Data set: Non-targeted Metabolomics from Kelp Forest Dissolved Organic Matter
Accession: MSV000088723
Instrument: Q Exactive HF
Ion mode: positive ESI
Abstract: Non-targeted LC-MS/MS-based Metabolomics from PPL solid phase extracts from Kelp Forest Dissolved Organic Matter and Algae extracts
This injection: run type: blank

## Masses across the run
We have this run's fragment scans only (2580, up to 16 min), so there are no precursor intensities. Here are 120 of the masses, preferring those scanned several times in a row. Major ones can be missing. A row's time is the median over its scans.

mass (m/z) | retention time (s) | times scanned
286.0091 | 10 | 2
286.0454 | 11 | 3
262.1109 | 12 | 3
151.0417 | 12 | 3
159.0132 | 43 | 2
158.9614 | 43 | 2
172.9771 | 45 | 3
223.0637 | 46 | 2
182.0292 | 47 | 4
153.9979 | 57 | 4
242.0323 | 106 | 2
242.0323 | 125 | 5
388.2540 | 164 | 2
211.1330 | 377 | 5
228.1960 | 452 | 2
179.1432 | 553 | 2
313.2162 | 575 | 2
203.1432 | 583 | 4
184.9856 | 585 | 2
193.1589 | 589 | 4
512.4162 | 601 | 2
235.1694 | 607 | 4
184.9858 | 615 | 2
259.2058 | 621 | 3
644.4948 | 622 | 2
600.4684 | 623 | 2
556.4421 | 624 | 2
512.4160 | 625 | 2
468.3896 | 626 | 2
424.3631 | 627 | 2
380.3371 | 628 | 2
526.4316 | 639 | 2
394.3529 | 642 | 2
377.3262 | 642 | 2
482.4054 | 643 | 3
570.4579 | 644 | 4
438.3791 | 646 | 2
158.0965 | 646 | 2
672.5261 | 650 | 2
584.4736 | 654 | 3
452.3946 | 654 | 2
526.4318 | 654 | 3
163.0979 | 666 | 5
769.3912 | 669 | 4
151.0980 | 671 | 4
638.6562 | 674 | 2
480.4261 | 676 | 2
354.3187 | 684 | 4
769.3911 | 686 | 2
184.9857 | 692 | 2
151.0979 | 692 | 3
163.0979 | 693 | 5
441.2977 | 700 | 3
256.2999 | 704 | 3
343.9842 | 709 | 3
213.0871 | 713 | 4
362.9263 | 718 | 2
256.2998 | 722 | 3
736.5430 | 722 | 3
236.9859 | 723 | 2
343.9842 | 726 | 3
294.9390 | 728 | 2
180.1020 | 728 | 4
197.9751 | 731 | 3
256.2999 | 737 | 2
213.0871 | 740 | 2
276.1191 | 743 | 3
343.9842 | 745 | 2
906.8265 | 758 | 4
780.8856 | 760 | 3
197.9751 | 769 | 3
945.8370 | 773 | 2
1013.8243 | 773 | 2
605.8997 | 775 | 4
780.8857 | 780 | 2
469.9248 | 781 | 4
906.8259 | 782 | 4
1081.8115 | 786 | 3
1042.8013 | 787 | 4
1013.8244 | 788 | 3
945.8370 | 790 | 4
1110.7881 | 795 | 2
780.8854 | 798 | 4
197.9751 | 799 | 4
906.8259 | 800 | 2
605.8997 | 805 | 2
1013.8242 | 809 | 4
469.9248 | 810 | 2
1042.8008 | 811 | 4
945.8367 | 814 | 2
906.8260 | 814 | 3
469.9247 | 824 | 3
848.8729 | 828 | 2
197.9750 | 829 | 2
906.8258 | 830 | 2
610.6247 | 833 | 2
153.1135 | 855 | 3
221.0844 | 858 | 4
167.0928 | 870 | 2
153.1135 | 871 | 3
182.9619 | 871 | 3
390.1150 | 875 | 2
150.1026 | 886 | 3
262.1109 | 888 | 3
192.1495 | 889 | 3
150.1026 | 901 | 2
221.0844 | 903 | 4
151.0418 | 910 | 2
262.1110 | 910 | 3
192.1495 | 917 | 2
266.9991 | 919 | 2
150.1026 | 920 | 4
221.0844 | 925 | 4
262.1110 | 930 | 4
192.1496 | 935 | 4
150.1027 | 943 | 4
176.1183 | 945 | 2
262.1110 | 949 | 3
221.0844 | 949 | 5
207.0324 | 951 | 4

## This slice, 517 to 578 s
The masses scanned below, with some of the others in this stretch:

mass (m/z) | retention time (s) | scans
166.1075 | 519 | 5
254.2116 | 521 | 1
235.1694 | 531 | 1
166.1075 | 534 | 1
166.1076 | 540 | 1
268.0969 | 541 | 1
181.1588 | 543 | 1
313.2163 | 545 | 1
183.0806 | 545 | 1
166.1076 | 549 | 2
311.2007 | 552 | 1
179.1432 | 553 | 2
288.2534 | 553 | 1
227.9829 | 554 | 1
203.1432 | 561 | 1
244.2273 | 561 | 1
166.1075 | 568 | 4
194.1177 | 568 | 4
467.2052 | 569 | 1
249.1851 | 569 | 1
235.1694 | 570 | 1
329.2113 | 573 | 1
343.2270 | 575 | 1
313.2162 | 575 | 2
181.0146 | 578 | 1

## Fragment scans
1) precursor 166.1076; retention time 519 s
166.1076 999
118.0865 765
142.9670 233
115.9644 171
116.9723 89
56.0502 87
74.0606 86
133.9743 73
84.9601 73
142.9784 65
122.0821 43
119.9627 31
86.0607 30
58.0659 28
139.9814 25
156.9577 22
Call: Composition C6H16NO4+; not identified further.
Annotated peaks:
56.0502 C3H6N+
74.0606 C3H8NO+
118.0865 C5H12NO2+
122.0821 C4H12NO3+
166.1076 precursor
Candidates for C6H15NO4 [M+H]+, with the chance of each:
2-hydroxy-N,N-bis(2-hydroxyethyl)ethanamine oxide, [O-][N+](CCO)(CCO)CCO: 48%
not listed: 52%

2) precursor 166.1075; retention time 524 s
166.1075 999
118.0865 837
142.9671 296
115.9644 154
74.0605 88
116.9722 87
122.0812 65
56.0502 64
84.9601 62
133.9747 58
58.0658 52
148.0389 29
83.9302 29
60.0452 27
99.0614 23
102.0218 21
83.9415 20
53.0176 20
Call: Composition C6H16NO4+; not identified further.
Annotated peaks:
56.0502 C3H6N+
58.0658 C3H8N+
74.0605 C3H8NO+
118.0865 C5H12NO2+
122.0812 C4H12NO3+
166.1075 precursor
Candidates for C6H15NO4 [M+H]+, with the chance of each:
2-hydroxy-N,N-bis(2-hydroxyethyl)ethanamine oxide, [O-][N+](CCO)(CCO)CCO: 48%
not listed: 52%

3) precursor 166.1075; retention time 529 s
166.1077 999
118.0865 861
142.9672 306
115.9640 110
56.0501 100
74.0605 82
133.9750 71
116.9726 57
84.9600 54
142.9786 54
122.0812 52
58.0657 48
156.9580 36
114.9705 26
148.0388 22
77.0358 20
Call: Composition C6H16NO4+; not identified further.
Annotated peaks:
56.0501 C3H6N+
58.0657 C3H8N+
74.0605 C3H8NO+
118.0865 C5H12NO2+
122.0812 C4H12NO3+
166.1077 precursor
Candidates for C6H15NO4 [M+H]+, with the chance of each:
2-hydroxy-N,N-bis(2-hydroxyethyl)ethanamine oxide, [O-][N+](CCO)(CCO)CCO: 48%
not listed: 52%

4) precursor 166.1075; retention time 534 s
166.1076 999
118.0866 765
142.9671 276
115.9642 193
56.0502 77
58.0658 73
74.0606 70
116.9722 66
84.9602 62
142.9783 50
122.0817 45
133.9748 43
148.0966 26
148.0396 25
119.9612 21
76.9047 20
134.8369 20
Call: Composition C6H16NO4+; not identified further.
Annotated peaks:
56.0502 C3H6N+
58.0658 C3H8N+
74.0606 C3H8NO+
118.0866 C5H12NO2+
122.0817 C4H12NO3+
166.1076 precursor
Candidates for C6H15NO4 [M+H]+, with the chance of each:
2-hydroxy-N,N-bis(2-hydroxyethyl)ethanamine oxide, [O-][N+](CCO)(CCO)CCO: 48%
not listed: 52%

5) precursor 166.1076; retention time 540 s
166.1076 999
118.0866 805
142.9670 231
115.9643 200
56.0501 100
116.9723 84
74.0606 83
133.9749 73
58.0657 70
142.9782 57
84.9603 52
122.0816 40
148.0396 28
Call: Composition C6H16NO4+; not identified further.
Annotated peaks:
56.0501 C3H6N+
58.0657 C3H8N+
74.0606 C3H8NO+
118.0866 C5H12NO2+
122.0816 C4H12NO3+
166.1076 precursor
Candidates for C6H15NO4 [M+H]+, with the chance of each:
2-hydroxy-N,N-bis(2-hydroxyethyl)ethanamine oxide, [O-][N+](CCO)(CCO)CCO: 48%
not listed: 52%

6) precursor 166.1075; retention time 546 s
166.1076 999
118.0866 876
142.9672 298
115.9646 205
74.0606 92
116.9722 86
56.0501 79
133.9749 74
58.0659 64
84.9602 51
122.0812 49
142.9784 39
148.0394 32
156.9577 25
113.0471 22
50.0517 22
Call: Composition C6H16NO4+; not identified further.
Annotated peaks:
56.0501 C3H6N+
58.0659 C3H8N+
74.0606 C3H8NO+
118.0866 C5H12NO2+
122.0812 C4H12NO3+
166.1076 precursor
Candidates for C6H15NO4 [M+H]+, with the chance of each:
2-hydroxy-N,N-bis(2-hydroxyethyl)ethanamine oxide, [O-][N+](CCO)(CCO)CCO: 48%
not listed: 52%

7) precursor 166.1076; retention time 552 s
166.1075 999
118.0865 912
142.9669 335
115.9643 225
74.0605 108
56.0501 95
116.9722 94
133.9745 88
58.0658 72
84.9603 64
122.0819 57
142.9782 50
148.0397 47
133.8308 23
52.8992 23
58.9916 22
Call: Composition C6H16NO4+; not identified further.
Annotated peaks:
56.0501 C3H6N+
58.0658 C3H8N+
74.0605 C3H8NO+
118.0865 C5H12NO2+
122.0819 C4H12NO3+
166.1075 precursor
Candidates for C6H15NO4 [M+H]+, with the chance of each:
2-hydroxy-N,N-bis(2-hydroxyethyl)ethanamine oxide, [O-][N+](CCO)(CCO)CCO: 48%
not listed: 52%

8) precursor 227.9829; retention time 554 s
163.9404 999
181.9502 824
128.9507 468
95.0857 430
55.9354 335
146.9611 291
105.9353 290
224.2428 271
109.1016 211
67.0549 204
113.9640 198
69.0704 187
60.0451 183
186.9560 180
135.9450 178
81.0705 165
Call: Likely iron adduct ion: FeC6H8N2O4+.

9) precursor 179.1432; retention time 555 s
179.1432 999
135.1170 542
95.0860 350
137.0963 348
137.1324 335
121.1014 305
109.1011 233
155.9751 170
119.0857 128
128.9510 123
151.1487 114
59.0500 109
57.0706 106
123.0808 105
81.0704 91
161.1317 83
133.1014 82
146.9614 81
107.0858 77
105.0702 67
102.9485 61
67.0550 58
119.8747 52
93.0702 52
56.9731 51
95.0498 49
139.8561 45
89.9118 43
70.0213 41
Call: C12H19O+; most likely C12H18O as [M+H]+. No structure assigned.
Annotated peaks:
57.0706 C4H9+
59.0500 C3H7O+
67.0550 C5H7+
81.0704 C6H9+
93.0702 C7H9+
95.0498 C6H7O+
95.0860 C7H11+
105.0702 C8H9+
107.0858 C8H11+
109.1011 C8H13+
119.0857 C9H11+
121.1014 C9H13+
123.0808 C8H11O+
133.1014 C10H13+
135.1170 C10H15+
137.0963 C9H13O+
137.1324 C10H17+
151.1487 C11H19+
179.1432 precursor

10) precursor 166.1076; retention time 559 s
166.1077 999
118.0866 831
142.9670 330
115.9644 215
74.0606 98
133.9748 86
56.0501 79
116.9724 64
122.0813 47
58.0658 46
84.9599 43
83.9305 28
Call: Composition C6H16NO4+; not identified further.
Annotated peaks:
56.0501 C3H6N+
58.0658 C3H8N+
74.0606 C3H8NO+
118.0866 C5H12NO2+
122.0813 C4H12NO3+
166.1077 precursor
Candidates for C6H15NO4 [M+H]+, with the chance of each:
2-hydroxy-N,N-bis(2-hydroxyethyl)ethanamine oxide, [O-][N+](CCO)(CCO)CCO: 48%
not listed: 52%

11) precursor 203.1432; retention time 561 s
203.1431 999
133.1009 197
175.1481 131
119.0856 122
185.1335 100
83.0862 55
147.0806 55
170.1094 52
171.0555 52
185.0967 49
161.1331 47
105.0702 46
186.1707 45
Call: Composition C14H19O+; not identified further.
Annotated peaks:
83.0862 C6H11+
105.0702 C8H9+
119.0856 C9H11+
133.1009 C10H13+
147.0806 C10H11O+
161.1331 C12H17+
170.1094 C13H14+•
175.1481 C13H19+
185.1335 C14H17+
203.1431 precursor

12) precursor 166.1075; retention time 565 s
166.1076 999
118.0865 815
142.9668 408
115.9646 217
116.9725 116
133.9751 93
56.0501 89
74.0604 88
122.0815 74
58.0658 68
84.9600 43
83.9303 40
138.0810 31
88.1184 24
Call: Composition C6H16NO4+; not identified further.
Annotated peaks:
56.0501 C3H6N+
58.0658 C3H8N+
74.0604 C3H8NO+
118.0865 C5H12NO2+
122.0815 C4H12NO3+
166.1076 precursor
Candidates for C6H15NO4 [M+H]+, with the chance of each:
2-hydroxy-N,N-bis(2-hydroxyethyl)ethanamine oxide, [O-][N+](CCO)(CCO)CCO: 48%
not listed: 52%

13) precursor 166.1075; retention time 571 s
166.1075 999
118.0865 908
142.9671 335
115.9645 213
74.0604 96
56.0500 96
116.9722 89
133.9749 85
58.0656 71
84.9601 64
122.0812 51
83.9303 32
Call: Composition C6H16NO4+; not identified further.
Annotated peaks:
56.0500 C3H6N+
58.0656 C3H8N+
74.0604 C3H8NO+
118.0865 C5H12NO2+
122.0812 C4H12NO3+
166.1075 precursor
Candidates for C6H15NO4 [M+H]+, with the chance of each:
2-hydroxy-N,N-bis(2-hydroxyethyl)ethanamine oxide, [O-][N+](CCO)(CCO)CCO: 48%
not listed: 52%

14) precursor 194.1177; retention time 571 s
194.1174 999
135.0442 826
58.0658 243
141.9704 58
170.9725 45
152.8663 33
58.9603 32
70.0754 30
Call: [M]+ of C11H16NO2; best candidate, uncertain: (4-carboxyphenyl)methyl-trimethylazanium, C[N+](C)(C)Cc1ccc(C(=O)O)cc1.
Annotated peaks:
58.0658 C3H8N+
135.0442 C8H7O2+
194.1174 precursor
Candidates for C11H16NO2 [M]+, with the chance of each:
(4-carboxyphenyl)methyl-trimethylazanium, C[N+](C)(C)Cc1ccc(C(=O)O)cc1: 57%
(3-carboxyphenyl)methyl-trimethylazanium, C[N+](C)(C)Cc1cccc(C(=O)O)c1: 6%
not listed: 37%

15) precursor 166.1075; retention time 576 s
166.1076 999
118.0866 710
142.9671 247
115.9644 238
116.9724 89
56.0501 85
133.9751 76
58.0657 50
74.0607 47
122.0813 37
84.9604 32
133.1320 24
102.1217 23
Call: Composition C6H16NO4+; not identified further.
Annotated peaks:
56.0501 C3H6N+
58.0657 C3H8N+
74.0607 C3H8NO+
118.0866 C5H12NO2+
122.0813 C4H12NO3+
166.1076 precursor
Candidates for C6H15NO4 [M+H]+, with the chance of each:
2-hydroxy-N,N-bis(2-hydroxyethyl)ethanamine oxide, [O-][N+](CCO)(CCO)CCO: 48%
not listed: 52%

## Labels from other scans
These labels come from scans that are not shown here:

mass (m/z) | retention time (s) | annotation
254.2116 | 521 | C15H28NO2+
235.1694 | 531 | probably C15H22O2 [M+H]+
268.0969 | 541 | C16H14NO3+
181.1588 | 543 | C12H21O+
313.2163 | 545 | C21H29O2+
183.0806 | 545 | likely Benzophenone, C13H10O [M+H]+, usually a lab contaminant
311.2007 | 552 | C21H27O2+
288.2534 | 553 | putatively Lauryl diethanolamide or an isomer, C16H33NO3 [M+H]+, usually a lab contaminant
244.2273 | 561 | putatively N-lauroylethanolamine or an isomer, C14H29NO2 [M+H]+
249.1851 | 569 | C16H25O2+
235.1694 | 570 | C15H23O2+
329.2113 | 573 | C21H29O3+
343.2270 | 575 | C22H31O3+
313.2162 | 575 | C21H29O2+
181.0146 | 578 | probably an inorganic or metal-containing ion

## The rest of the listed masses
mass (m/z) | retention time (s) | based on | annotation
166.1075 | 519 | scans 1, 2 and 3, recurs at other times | C6H16NO4+ (perhaps background, or a peak's tail)
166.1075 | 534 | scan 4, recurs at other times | C6H16NO4+ (perhaps background, or a peak's tail)
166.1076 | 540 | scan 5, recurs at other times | C6H16NO4+ (perhaps background, or a peak's tail)
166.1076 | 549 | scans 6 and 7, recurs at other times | C6H16NO4+ (perhaps background, or a peak's tail)
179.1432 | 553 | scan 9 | probably C12H18O [M+H]+
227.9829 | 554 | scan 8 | probably an iron adduct ion
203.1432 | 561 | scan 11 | C14H19O+
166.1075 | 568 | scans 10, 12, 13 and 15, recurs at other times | C6H16NO4+ (perhaps background, or a peak's tail)
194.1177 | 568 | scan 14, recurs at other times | tentatively (4-carboxyphenyl)methyl-trimethylazanium, C11H16NO2 [M]+, usually a lab contaminant (perhaps background, or a peak's tail)
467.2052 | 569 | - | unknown